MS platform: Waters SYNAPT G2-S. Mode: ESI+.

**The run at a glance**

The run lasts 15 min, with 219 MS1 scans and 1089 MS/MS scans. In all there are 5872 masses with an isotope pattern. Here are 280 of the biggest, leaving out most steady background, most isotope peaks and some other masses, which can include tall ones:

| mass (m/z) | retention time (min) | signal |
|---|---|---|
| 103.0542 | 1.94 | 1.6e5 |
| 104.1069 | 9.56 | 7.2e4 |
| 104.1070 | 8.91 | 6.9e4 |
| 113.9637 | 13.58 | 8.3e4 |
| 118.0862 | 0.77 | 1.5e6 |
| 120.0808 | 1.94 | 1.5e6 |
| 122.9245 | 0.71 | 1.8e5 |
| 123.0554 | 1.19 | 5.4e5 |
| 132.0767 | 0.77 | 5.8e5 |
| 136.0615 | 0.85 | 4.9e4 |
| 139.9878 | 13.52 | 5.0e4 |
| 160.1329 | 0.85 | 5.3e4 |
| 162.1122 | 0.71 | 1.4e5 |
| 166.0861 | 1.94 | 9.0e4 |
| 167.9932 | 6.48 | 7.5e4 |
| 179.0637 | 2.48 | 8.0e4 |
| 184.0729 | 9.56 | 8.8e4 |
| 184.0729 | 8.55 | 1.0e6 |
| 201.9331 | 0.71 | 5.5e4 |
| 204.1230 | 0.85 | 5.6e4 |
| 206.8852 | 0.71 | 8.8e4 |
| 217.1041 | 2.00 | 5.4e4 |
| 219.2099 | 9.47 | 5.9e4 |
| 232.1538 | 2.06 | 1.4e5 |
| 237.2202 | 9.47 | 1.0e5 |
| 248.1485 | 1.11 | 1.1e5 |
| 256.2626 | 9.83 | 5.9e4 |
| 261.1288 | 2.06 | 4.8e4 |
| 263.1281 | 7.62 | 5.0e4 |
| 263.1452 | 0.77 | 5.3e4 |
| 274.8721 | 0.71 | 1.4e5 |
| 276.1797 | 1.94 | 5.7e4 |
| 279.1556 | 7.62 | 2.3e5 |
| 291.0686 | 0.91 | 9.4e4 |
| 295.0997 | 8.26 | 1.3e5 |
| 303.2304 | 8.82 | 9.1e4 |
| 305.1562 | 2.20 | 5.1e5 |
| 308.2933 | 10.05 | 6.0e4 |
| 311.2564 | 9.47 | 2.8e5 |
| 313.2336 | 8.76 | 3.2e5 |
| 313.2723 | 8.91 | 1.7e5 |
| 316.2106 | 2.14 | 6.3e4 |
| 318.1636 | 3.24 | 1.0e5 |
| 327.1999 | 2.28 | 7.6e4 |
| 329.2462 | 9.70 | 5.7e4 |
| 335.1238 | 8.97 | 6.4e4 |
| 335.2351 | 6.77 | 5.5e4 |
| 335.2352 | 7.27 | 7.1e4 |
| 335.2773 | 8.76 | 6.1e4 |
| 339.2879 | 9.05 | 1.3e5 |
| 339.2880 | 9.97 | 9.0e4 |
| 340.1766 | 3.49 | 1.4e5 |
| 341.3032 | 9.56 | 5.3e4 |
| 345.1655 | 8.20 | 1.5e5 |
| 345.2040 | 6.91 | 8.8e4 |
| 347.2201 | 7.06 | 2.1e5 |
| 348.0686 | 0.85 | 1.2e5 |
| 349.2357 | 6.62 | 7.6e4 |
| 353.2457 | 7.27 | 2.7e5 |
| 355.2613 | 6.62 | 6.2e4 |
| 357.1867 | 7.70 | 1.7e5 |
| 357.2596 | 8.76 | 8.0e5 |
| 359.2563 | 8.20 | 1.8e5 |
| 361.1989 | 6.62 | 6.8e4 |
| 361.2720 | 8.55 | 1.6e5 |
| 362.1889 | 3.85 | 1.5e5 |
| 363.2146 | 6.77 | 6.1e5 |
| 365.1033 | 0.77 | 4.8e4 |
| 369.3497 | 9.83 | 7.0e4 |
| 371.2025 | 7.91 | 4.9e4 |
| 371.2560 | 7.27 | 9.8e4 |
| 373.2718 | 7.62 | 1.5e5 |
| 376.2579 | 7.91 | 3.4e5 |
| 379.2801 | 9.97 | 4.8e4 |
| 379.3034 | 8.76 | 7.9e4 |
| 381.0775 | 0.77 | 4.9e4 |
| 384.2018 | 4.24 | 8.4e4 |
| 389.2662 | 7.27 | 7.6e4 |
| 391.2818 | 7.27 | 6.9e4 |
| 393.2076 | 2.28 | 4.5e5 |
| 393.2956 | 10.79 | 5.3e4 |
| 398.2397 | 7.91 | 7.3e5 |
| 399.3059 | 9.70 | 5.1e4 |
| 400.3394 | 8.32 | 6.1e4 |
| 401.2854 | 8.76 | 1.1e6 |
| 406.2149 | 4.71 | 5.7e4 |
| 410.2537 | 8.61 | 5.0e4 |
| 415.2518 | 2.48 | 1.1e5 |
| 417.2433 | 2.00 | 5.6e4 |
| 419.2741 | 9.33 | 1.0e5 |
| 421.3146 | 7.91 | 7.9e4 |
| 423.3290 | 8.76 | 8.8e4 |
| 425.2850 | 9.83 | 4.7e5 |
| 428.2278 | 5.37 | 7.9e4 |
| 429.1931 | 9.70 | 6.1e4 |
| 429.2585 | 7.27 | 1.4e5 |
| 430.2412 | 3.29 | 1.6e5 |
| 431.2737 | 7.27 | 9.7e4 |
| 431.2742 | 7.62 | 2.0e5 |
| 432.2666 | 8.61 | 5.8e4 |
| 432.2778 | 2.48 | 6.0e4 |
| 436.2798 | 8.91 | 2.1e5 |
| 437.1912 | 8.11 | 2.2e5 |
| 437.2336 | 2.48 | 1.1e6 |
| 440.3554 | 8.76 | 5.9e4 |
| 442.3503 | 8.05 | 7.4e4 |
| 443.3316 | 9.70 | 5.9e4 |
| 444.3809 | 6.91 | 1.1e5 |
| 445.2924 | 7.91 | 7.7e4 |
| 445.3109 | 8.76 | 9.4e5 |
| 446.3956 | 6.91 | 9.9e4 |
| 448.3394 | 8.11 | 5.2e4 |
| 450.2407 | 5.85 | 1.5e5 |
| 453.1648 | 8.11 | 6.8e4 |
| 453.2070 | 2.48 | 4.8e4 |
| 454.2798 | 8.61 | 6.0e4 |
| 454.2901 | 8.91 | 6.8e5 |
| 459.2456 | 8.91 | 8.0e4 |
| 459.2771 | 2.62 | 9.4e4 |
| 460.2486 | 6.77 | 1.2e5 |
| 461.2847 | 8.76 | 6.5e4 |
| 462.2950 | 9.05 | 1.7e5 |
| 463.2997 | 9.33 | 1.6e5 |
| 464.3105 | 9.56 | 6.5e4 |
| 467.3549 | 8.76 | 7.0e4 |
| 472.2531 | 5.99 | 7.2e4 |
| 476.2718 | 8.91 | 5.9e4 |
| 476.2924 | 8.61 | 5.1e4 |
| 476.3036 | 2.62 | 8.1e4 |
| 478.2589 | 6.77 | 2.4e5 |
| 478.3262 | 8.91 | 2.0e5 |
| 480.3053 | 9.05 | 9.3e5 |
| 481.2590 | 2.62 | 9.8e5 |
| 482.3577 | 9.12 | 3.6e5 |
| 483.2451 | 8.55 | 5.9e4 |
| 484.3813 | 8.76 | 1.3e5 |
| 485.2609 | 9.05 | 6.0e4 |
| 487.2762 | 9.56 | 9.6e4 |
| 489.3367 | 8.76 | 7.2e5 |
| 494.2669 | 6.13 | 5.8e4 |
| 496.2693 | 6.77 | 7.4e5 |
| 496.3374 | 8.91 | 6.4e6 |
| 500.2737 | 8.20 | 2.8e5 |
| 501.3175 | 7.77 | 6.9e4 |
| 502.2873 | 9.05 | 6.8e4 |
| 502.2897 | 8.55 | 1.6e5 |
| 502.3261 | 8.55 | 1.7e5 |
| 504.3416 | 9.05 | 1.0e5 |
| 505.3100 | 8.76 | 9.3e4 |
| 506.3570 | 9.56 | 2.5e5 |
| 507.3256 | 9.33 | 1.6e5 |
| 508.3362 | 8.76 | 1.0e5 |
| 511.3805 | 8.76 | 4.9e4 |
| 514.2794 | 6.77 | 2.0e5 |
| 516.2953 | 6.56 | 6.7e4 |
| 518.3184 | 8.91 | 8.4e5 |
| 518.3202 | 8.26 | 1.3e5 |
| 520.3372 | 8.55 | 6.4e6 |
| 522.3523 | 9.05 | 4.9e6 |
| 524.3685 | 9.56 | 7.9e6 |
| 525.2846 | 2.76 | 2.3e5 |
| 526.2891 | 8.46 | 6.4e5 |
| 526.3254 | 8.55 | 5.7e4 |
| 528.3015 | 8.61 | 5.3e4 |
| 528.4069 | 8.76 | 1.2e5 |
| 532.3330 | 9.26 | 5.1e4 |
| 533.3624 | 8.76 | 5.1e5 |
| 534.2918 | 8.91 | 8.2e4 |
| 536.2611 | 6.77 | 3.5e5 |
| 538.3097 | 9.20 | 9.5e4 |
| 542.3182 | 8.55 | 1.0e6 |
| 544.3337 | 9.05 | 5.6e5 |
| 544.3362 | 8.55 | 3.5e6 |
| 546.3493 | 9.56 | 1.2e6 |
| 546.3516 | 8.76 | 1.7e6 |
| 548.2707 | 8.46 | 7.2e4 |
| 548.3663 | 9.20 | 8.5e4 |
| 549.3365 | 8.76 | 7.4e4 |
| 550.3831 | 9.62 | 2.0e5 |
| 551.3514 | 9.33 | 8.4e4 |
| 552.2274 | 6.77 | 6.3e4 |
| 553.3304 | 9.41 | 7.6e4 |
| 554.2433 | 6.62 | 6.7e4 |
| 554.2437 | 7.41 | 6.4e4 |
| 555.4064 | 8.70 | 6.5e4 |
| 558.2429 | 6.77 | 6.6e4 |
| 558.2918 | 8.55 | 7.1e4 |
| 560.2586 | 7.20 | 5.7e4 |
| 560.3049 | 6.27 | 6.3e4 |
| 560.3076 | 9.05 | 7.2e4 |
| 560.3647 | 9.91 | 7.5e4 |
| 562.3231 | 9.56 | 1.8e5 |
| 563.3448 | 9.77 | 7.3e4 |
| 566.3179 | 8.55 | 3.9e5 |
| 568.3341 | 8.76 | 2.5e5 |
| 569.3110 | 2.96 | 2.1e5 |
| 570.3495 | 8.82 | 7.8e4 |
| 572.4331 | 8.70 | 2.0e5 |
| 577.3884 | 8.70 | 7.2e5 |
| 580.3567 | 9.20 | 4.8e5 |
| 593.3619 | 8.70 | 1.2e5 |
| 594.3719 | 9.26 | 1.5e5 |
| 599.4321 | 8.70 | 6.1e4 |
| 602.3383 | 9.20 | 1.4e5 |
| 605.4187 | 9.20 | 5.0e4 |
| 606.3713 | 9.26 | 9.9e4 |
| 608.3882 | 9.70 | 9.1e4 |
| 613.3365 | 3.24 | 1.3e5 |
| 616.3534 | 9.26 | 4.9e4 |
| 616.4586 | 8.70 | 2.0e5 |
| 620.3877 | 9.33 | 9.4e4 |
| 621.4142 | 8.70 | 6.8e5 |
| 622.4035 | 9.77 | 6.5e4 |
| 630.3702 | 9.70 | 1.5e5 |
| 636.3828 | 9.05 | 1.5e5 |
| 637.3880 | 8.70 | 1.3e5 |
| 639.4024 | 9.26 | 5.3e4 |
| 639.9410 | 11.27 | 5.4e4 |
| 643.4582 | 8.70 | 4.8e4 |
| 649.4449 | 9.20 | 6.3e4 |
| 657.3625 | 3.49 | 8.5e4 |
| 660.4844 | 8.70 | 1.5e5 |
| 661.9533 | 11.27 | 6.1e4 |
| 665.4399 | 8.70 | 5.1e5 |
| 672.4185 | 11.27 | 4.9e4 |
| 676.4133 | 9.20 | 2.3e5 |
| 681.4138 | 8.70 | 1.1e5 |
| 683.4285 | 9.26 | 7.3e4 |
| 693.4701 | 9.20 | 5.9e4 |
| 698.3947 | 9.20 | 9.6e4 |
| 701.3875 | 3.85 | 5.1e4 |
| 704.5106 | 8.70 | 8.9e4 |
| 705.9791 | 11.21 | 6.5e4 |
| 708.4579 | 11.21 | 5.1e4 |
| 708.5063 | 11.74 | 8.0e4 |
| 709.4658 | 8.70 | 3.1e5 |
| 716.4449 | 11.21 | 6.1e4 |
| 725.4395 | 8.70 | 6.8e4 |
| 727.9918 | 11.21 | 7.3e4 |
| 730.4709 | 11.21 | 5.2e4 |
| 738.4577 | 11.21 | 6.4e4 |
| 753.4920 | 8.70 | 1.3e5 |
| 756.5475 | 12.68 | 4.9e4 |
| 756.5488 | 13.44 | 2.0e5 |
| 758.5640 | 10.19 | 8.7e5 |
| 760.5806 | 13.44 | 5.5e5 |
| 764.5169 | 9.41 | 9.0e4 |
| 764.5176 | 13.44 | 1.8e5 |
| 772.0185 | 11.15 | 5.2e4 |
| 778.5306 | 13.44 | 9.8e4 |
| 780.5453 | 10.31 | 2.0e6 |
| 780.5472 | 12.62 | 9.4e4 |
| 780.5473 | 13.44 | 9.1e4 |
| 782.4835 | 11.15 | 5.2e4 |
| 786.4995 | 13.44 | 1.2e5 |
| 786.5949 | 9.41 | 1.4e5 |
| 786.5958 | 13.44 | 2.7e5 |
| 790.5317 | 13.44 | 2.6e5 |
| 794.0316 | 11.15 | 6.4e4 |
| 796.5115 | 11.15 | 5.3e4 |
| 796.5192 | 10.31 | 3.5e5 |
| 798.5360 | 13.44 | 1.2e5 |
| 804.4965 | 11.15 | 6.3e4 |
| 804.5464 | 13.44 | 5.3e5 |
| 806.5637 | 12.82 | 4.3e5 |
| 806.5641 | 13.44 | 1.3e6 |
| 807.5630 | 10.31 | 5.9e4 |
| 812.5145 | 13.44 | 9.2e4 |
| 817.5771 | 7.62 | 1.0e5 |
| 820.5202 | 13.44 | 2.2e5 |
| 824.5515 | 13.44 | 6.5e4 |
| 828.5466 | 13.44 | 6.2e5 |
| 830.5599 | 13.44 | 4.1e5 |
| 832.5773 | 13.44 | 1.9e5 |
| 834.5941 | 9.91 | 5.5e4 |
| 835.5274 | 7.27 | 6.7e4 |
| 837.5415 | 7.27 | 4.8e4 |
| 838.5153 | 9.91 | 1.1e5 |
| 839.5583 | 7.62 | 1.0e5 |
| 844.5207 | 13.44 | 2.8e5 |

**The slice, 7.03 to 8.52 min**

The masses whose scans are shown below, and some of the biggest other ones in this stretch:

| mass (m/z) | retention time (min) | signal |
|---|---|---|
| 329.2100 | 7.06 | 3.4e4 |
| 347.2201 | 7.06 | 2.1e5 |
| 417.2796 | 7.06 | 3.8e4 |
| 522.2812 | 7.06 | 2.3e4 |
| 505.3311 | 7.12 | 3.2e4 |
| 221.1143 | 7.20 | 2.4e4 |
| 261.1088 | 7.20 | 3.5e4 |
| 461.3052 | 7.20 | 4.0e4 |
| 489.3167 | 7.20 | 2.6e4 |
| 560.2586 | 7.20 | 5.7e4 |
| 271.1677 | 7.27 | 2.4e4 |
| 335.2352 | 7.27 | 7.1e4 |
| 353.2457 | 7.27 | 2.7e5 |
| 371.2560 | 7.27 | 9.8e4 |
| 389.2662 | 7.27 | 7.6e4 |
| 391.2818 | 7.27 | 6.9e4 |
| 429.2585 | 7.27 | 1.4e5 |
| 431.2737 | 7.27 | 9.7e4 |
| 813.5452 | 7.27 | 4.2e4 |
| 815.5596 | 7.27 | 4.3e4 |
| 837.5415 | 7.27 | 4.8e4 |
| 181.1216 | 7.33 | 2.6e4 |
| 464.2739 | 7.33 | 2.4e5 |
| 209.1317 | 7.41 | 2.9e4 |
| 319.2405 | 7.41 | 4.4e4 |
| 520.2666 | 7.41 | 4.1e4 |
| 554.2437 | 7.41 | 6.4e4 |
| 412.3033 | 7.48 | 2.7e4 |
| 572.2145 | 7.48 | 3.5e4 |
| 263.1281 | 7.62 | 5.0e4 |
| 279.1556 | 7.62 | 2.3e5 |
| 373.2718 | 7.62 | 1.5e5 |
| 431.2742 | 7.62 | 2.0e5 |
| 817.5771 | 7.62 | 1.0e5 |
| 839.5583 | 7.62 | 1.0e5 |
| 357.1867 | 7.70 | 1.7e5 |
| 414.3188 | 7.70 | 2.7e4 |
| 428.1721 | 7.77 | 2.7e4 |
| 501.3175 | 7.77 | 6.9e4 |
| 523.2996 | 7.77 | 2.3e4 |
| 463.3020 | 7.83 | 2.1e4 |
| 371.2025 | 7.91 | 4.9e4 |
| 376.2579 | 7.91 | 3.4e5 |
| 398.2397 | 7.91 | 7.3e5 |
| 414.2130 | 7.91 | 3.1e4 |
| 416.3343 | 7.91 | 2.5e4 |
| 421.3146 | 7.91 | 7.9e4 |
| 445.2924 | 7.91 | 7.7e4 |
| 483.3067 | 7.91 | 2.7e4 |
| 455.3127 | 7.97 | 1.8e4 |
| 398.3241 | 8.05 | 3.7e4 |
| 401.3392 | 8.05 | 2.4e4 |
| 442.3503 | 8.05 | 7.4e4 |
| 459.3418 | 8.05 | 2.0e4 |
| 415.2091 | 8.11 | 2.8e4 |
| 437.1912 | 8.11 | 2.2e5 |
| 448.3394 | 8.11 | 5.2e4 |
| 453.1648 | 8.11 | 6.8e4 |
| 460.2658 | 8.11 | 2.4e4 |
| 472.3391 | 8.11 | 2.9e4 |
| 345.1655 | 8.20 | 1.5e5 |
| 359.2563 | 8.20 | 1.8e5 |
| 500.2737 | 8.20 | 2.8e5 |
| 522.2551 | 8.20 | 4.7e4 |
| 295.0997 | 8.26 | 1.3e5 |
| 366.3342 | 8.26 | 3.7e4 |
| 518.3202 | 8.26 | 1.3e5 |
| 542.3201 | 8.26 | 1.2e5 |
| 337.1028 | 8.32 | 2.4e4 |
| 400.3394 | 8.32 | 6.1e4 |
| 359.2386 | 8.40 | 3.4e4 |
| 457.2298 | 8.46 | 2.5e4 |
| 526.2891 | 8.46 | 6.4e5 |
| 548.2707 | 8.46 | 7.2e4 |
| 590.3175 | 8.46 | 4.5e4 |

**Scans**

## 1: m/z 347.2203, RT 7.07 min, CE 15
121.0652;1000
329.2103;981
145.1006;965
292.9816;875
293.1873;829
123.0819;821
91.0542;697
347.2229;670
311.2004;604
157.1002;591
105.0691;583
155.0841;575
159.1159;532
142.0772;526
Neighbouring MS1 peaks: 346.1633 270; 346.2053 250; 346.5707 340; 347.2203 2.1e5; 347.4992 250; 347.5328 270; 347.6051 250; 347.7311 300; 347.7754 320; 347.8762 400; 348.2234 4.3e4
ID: Level 3: C21H30O4 | [M+H]+ | Corticosterone or isomer | CC12CCC(=O)C=C1CCC1C2C(O)CC2(C)C(C(=O)CO)CCC12. Class: Steroids and steroid derivatives.

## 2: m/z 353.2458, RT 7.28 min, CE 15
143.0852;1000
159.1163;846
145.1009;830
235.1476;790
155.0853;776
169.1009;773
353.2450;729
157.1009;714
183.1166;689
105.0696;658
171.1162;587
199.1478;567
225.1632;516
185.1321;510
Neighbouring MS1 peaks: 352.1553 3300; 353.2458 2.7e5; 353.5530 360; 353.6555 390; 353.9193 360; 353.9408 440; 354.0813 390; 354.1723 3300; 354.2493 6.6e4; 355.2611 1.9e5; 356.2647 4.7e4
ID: Ion formula C24H33O2+; adduct and structure open.

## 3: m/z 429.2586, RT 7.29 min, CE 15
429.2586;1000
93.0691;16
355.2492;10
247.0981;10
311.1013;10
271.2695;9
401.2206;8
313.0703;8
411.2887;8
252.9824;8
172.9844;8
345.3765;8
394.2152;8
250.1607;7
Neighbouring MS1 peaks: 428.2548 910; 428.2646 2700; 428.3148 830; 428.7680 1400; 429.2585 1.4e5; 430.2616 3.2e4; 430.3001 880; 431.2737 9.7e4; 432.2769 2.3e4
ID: Tentative composition C24H38NaO5+. The call may need more than this one scan.

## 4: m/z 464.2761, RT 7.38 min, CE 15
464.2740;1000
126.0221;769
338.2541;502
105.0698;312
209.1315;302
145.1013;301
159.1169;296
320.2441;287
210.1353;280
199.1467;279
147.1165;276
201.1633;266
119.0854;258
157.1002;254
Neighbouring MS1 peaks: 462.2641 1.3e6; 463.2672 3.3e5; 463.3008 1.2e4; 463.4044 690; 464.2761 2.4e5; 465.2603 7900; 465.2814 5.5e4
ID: No annotation.

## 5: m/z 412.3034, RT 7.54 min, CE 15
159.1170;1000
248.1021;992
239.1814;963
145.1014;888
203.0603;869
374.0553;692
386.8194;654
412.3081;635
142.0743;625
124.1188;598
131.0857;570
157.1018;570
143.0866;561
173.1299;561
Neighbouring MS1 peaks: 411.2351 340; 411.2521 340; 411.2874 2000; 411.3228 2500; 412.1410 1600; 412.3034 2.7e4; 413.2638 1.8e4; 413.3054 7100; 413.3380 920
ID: Fragment formulas: 159.1170 C12H15+, 157.1018 C12H13+, 145.1014 C11H13+, 131.0857 C10H11+. Tentative composition C23H42NO5+. Some main peaks are unassigned, so the spectrum may be mixed.

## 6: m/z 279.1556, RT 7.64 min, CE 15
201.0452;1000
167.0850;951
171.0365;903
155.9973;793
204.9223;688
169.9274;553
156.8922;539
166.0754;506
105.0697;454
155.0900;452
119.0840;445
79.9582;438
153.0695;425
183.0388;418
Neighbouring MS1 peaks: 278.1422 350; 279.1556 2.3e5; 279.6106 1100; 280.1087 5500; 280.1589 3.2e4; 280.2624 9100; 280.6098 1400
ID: Not annotated.

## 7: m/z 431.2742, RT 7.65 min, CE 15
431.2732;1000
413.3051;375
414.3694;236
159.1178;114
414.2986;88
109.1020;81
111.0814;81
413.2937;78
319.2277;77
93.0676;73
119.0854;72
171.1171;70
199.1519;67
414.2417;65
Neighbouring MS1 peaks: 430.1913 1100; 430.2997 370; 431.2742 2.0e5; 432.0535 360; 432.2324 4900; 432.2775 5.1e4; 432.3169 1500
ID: Unassigned.

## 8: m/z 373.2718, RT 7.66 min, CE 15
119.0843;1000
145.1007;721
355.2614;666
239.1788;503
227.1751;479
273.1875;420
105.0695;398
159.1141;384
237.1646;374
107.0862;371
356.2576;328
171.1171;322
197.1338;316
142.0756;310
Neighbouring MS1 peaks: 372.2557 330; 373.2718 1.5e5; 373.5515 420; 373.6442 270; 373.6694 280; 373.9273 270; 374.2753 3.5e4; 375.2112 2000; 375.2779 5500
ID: Peaks explained: 355.2614 C24H35O2+, 239.1788 C18H23+, 145.1007 C11H13+, 105.0695 C8H9+. Ion formula C24H37O3+; adduct and structure open.

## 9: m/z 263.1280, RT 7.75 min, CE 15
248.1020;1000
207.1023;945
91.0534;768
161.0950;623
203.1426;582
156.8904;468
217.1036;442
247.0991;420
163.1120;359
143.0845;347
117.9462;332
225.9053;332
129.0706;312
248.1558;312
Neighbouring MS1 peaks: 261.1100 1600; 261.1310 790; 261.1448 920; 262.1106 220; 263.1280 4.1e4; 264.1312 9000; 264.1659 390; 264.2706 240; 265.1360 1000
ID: Unknown.

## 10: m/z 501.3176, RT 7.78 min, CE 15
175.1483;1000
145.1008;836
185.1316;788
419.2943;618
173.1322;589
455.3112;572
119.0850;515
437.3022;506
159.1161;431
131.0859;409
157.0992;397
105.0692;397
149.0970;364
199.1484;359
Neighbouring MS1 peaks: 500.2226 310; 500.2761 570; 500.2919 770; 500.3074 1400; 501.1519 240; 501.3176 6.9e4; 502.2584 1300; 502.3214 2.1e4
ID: Ion C30H45O6+, likely [M+H]+ of C30H44O6; structure open.
Candidates for C30H44O6 [M+H]+, with the chance of each: Diospyric acid a, C=C1CCC2(C(=O)O)CCC3(C)C(=CCC4C5(C)CCC(O)C(C)(C(=O)O)C5CCC43C)C2C1(C)O (7%) | CC1=C(C)C2C3=CCC4C5(C)CC(O)C(O)C(C)(C(=O)O)C5CCC4(C)C3(C)CCC2C(C(=O)O)C1 (3%) | other (90%)

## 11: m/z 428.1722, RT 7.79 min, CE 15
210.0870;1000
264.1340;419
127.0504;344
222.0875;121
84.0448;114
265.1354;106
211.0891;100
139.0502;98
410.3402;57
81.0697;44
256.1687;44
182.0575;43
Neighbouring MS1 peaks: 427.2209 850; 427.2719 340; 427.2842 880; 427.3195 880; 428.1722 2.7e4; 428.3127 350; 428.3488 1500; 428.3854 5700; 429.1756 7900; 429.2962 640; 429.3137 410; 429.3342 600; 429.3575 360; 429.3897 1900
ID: No confident match or formula.

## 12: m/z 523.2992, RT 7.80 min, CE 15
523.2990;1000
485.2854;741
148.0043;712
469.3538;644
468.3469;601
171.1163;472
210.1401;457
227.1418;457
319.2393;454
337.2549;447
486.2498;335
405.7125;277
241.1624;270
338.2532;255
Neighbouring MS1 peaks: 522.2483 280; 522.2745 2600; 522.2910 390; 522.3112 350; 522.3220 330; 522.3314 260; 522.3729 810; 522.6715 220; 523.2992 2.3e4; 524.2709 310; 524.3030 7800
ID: Appears at about the same time as scan 10, and the two masses fit one molecule, C30H44O6, as [M+H]+ there and [M+Na]+ here. That would make the ion C30H44NaO6+.

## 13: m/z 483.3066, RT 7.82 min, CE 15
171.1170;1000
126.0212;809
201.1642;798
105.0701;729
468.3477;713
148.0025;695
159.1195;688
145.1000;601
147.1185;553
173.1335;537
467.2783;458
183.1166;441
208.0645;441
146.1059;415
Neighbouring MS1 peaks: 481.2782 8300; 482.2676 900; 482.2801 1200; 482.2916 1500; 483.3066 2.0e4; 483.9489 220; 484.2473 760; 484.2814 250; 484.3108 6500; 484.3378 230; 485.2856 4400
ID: Tentative composition C30H43O5+. This ion alone may not settle the call. Some main peaks are unassigned, so the spectrum may be mixed.

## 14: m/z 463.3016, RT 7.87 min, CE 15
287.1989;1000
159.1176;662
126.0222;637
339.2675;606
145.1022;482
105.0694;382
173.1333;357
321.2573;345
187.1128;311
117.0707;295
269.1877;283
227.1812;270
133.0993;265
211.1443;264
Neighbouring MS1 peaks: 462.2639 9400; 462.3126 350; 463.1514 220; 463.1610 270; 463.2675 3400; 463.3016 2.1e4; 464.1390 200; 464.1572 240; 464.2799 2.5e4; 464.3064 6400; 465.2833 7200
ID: Tentative composition C27H43O6+. This scan alone may not settle the call.

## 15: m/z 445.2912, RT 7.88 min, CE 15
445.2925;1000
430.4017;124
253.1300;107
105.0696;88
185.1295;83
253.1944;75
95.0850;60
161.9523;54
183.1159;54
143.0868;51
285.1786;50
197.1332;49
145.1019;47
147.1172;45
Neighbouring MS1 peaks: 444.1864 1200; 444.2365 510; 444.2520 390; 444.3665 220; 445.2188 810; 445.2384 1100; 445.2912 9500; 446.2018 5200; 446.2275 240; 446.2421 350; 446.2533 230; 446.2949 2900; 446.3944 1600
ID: Assigned ions: 253.1944 C19H25+, 105.0696 C8H9+, 95.0850 C7H11+. Tentative composition C27H41O5+.

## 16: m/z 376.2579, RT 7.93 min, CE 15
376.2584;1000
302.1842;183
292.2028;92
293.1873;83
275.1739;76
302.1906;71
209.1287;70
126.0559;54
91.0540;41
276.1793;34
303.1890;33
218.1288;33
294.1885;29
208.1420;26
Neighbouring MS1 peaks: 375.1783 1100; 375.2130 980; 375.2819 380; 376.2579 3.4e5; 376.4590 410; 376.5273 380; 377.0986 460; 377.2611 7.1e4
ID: Tentative composition C21H34N3O3+.

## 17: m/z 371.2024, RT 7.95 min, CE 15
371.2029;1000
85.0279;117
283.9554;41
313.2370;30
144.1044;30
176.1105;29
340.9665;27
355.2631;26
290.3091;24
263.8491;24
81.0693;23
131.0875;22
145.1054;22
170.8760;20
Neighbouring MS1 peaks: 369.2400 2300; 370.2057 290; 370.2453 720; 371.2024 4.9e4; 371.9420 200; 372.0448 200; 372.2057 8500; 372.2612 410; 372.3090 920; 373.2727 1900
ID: Unknown.

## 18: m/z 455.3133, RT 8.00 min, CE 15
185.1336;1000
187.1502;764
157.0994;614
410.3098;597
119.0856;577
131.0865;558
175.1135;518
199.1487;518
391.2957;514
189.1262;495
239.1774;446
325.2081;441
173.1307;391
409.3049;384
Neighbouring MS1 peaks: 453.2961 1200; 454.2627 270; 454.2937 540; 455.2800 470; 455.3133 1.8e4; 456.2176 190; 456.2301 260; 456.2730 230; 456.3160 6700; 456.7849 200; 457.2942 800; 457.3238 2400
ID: Unknown.

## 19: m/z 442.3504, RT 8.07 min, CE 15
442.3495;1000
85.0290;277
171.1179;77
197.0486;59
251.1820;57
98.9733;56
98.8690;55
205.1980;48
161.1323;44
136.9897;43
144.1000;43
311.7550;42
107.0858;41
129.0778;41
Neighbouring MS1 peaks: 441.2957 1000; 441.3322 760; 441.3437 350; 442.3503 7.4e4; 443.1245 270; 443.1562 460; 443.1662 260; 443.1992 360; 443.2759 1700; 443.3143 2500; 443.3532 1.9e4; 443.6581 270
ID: Tentative composition C25H48NO5+. This scan alone may not settle the call.

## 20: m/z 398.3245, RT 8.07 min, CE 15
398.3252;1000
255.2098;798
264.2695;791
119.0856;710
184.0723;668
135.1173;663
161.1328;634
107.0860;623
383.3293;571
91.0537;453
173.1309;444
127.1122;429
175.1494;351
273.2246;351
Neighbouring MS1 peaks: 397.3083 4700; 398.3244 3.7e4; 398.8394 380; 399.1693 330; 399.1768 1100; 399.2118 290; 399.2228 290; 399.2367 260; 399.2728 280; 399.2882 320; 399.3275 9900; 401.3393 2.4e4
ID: Tentative formulas, best first: C23H44NO4+ 0.75. The first would be C23H43NO4 as [M+H]+. Assuming C23H44NO4+: assigned ions: 264.2695 C18H34N+, 119.0856 C9H11+.

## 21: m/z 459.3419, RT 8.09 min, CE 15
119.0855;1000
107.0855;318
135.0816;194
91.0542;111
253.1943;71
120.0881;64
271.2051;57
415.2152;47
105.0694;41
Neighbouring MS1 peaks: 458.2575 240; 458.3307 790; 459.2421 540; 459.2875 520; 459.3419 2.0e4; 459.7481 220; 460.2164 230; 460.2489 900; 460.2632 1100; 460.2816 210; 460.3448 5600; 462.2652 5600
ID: Tentative formulas, best first: C29H47O4+ 0.15.

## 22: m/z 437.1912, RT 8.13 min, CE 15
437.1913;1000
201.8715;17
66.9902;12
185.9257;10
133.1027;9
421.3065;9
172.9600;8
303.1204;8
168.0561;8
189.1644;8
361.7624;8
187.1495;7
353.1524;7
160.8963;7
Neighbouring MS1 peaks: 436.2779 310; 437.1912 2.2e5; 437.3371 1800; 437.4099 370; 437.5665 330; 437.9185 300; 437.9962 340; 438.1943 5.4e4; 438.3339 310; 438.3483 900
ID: Tentative composition C24H30NaO6+. This scan alone may not settle the call.

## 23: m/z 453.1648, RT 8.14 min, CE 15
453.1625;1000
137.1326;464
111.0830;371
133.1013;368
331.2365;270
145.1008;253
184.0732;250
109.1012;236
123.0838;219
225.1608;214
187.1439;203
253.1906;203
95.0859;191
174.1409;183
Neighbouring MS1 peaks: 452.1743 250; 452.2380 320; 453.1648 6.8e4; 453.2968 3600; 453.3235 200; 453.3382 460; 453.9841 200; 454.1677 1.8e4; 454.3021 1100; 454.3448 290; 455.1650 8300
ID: Appears at about the same time as scan 22, and the two masses fit one molecule, C24H30O6, as [M+Na]+ there and [M+K]+ here. From this scan alone: No confident match or formula.

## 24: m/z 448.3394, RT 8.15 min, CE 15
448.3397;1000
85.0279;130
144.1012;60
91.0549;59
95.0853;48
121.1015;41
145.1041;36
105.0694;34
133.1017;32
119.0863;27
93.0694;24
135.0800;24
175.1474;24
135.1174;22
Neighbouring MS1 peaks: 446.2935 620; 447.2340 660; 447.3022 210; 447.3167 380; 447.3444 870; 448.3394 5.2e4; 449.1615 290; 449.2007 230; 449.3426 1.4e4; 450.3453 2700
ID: Ion formula C27H46NO4+; adduct and structure open.

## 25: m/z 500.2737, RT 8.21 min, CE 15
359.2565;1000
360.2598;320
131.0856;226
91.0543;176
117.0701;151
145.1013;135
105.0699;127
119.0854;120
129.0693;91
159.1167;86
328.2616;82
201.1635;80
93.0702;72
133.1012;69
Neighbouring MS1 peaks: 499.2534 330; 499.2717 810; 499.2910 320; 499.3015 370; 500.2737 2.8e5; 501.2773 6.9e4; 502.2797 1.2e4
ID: Fragment formulas: 359.2565 C23H35O3+, 145.1013 C11H13+, 131.0856 C10H11+, 117.0701 C9H9+, 105.0699 C8H9+, 91.0543 C7H7+. Fragments are those of a lysophosphatidylethanolamine. Mass fits LPE 20:5, C25H42NO7P, as [M+H]+.

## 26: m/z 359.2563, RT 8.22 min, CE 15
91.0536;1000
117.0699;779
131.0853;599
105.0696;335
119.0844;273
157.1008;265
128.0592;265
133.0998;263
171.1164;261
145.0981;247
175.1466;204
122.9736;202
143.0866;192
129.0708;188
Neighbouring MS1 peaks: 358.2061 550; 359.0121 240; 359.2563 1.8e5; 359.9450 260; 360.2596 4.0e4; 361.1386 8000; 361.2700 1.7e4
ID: Comes out with scan 25, which has this ion among its fragments, so it may be a piece broken off in the ion source. Going by this scan only: Ion formula C23H35O3+; adduct and structure open. Possibly formed in the source.

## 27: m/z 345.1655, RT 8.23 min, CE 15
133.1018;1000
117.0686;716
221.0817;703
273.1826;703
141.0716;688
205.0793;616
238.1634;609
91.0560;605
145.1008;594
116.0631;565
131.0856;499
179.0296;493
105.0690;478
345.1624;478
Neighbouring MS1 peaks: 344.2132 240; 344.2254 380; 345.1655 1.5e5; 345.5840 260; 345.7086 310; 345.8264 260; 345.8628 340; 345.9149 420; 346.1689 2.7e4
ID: Tentative composition C18H26NaO5+.

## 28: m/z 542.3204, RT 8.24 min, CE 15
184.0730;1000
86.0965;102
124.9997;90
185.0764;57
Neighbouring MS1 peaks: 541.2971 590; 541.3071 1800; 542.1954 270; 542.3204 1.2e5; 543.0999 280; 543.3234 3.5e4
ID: Assigned product ions: 184.0730 C5H15NO4P+, 124.9997 C2H6O4P+, 86.0965 C5H12N+. Ion formula C28H49NO7P+; adduct and structure open. Likely class: Glycerophospholipids.

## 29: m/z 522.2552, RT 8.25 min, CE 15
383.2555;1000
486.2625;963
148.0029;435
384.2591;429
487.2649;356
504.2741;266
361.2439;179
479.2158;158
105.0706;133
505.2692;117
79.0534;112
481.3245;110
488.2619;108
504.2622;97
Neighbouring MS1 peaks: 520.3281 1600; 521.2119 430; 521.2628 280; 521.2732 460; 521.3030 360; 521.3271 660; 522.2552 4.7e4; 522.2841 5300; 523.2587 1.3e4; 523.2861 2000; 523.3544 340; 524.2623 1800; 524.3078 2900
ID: Comes out with scan 25, and together they fit one molecule, C25H42NO7P, as [M+H]+ there and [M+Na]+ here. So this ion is probably C25H42NNaO7P+.

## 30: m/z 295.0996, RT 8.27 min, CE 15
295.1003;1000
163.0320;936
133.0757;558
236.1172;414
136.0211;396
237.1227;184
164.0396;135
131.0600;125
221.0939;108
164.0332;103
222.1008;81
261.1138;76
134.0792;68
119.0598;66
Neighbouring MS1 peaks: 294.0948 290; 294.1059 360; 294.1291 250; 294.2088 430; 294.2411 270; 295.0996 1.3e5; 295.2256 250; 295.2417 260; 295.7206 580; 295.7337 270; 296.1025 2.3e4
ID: Tentative composition C16H15N4S+.

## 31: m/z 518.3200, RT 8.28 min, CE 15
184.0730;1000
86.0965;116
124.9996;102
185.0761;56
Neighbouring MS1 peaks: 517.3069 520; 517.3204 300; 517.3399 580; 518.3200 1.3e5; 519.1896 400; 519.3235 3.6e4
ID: Assigned product ions: 184.0730 C5H15NO4P+, 86.0965 C5H12N+. Ion C26H49NO7P+, likely [M+H]+ of C26H48NO7P; structure open.

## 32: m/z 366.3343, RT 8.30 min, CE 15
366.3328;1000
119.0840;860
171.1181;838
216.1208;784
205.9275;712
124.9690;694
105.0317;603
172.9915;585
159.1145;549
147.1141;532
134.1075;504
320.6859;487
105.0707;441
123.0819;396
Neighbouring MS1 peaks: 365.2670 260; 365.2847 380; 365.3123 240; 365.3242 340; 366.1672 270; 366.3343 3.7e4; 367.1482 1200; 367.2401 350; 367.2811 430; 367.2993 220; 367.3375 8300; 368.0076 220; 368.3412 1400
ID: No confident match or formula.

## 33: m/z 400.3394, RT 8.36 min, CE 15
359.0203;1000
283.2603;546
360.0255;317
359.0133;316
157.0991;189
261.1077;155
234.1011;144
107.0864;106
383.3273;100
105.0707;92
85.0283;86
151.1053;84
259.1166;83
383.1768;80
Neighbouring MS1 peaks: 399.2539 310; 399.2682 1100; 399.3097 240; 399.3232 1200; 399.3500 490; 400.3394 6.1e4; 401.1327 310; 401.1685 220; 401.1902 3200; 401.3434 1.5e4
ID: Tentative composition C23H46NO4+. Some main peaks are unassigned, so the spectrum may be mixed.

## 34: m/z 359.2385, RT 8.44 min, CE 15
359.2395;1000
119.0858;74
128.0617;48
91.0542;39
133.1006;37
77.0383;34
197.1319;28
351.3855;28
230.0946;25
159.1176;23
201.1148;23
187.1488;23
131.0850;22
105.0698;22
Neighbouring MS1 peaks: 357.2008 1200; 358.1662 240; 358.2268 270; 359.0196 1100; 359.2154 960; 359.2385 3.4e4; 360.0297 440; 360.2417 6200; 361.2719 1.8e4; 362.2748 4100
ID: Ion formula C17H36NaO6+; adduct and structure open. This ion alone may not settle the call.

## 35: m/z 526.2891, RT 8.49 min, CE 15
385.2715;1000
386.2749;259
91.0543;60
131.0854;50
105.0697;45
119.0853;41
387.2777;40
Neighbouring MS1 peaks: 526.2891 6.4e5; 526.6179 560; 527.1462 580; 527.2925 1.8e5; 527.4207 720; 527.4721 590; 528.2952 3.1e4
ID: Level 3: LPE 22:6 | C27H44NO7P | [M+H]+.

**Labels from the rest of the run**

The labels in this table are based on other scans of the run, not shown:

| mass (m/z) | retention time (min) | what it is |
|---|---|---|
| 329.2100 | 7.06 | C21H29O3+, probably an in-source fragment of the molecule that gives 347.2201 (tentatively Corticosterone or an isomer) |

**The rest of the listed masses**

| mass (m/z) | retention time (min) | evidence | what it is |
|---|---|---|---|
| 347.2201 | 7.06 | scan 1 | tentatively Corticosterone or an isomer, C21H30O4 [M+H]+ |
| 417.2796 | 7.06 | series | likely an ethoxylated polymer, in a series with steps of C2H4O |
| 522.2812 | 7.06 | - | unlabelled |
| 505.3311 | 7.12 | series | likely an ethoxylated polymer, in a series with steps of C2H4O |
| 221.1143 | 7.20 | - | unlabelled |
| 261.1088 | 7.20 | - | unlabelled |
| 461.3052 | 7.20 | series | likely an ethoxylated polymer, in a series with steps of C2H4O |
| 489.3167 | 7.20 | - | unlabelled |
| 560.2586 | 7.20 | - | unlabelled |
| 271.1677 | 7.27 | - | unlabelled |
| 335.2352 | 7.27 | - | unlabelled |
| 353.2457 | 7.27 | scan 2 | C24H33O2+ |
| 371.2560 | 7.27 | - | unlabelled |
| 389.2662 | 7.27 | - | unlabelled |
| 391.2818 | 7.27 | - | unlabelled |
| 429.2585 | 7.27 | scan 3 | tentatively C24H38NaO5+ |
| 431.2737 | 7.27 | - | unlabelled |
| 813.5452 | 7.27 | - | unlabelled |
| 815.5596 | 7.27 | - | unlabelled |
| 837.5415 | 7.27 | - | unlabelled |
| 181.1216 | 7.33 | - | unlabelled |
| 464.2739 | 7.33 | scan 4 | unlabelled |
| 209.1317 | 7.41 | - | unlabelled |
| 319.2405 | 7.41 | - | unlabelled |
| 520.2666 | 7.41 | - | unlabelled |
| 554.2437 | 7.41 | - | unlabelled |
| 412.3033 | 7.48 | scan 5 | tentatively C23H42NO5+ (the spectrum may be mixed) |
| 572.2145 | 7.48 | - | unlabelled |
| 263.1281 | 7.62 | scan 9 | unlabelled |
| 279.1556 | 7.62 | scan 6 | unlabelled |
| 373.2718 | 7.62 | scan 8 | probably C24H37O3+ |
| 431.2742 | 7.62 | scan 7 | unlabelled |
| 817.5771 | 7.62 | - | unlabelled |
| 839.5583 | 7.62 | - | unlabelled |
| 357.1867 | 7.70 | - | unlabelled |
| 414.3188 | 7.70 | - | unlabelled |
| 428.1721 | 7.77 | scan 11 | unlabelled |
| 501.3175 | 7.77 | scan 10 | probably C30H44O6 [M+H]+ |
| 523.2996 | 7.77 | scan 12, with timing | probably [M+Na]+ of the molecule that gives 501.3175 (C30H44O6) |
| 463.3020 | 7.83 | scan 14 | tentatively C27H43O6+ |
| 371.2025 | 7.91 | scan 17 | unlabelled |
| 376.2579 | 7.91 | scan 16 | tentatively C21H34N3O3+, which with 398.2397 and 414.2130 fits [M+H]+ of C21H33N3O3 |
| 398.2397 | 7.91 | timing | probably [M+Na]+ of the molecule that gives 376.2579 (tentatively C21H33N3O3) |
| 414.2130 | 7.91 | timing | probably [M+K]+ of the molecule that gives 376.2579 (tentatively C21H33N3O3) |
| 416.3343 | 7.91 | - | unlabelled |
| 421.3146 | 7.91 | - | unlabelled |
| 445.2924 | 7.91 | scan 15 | tentatively C27H41O5+ |
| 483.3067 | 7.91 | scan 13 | tentatively C30H43O5+ (the spectrum may be mixed) |
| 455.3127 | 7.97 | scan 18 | unlabelled |
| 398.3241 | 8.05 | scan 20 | unlabelled |
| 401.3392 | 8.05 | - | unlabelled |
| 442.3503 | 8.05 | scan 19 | tentatively C25H48NO5+ |
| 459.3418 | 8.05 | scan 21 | unlabelled |
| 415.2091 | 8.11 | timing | probably [M+H]+ of the molecule that gives 437.1912 (tentatively C24H30O6) |
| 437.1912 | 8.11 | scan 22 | tentatively C24H30NaO6+, which with 415.2091 and 453.1648 fits [M+Na]+ of C24H30O6 |
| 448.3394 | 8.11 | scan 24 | C27H46NO4+ |
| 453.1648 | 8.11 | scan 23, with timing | probably [M+K]+ of the molecule that gives 437.1912 (tentatively C24H30O6) |
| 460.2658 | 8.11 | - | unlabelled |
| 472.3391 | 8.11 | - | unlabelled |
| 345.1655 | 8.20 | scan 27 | tentatively C18H26NaO5+ |
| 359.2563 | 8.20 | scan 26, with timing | C23H35O3+, probably an in-source fragment of the molecule that gives 500.2737 (LPE 20:5) |
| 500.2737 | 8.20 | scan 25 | LPE 20:5, C25H42NO7P [M+H]+ |
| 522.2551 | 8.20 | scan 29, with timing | probably [M+Na]+ of the molecule that gives 500.2737 (LPE 20:5) |
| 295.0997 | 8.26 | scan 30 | tentatively C16H15N4S+ |
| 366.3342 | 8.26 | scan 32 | unlabelled |
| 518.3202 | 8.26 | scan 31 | probably C26H48NO7P [M+H]+ |
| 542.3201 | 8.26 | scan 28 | C28H49NO7P+ |
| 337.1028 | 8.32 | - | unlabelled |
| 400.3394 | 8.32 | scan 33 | tentatively C23H46NO4+ (the spectrum may be mixed) |
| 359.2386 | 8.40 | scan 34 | probably C17H36NaO6+ |
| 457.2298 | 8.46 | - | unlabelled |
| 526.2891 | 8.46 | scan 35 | LPE 22:6, C27H44NO7P [M+H]+ |
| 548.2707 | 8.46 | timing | probably [M+Na]+ of the molecule that gives 526.2891 (LPE 22:6) |
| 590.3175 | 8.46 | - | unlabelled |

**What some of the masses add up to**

- At 7.06 min, 2 masses probably come from one molecule, tentatively Corticosterone or an isomer (C21H30O4): 347.2201 [M+H]+ and 329.2100 fragment.
- At 7.77 min, 2 masses probably come from one molecule, C30H44O6: 501.3175 [M+H]+ and 523.2996 [M+Na]+.
- At 7.91 min, 3 masses probably come from one molecule, C21H33N3O3: 376.2579 [M+H]+, 398.2397 [M+Na]+ and 414.2130 [M+K]+.
- At 8.11 min, 3 masses probably come from one molecule, C24H30O6: 437.1912 [M+Na]+, 415.2091 [M+H]+ and 453.1648 [M+K]+.
- At 8.20 min, 3 masses probably come from one molecule, LPE 20:5 (C25H42NO7P): 500.2737 [M+H]+, 522.2551 [M+Na]+ and 359.2563 fragment.
- At 8.46 min, 2 masses probably come from one molecule, LPE 22:6 (C27H44NO7P): 526.2891 [M+H]+ and 548.2707 [M+Na]+.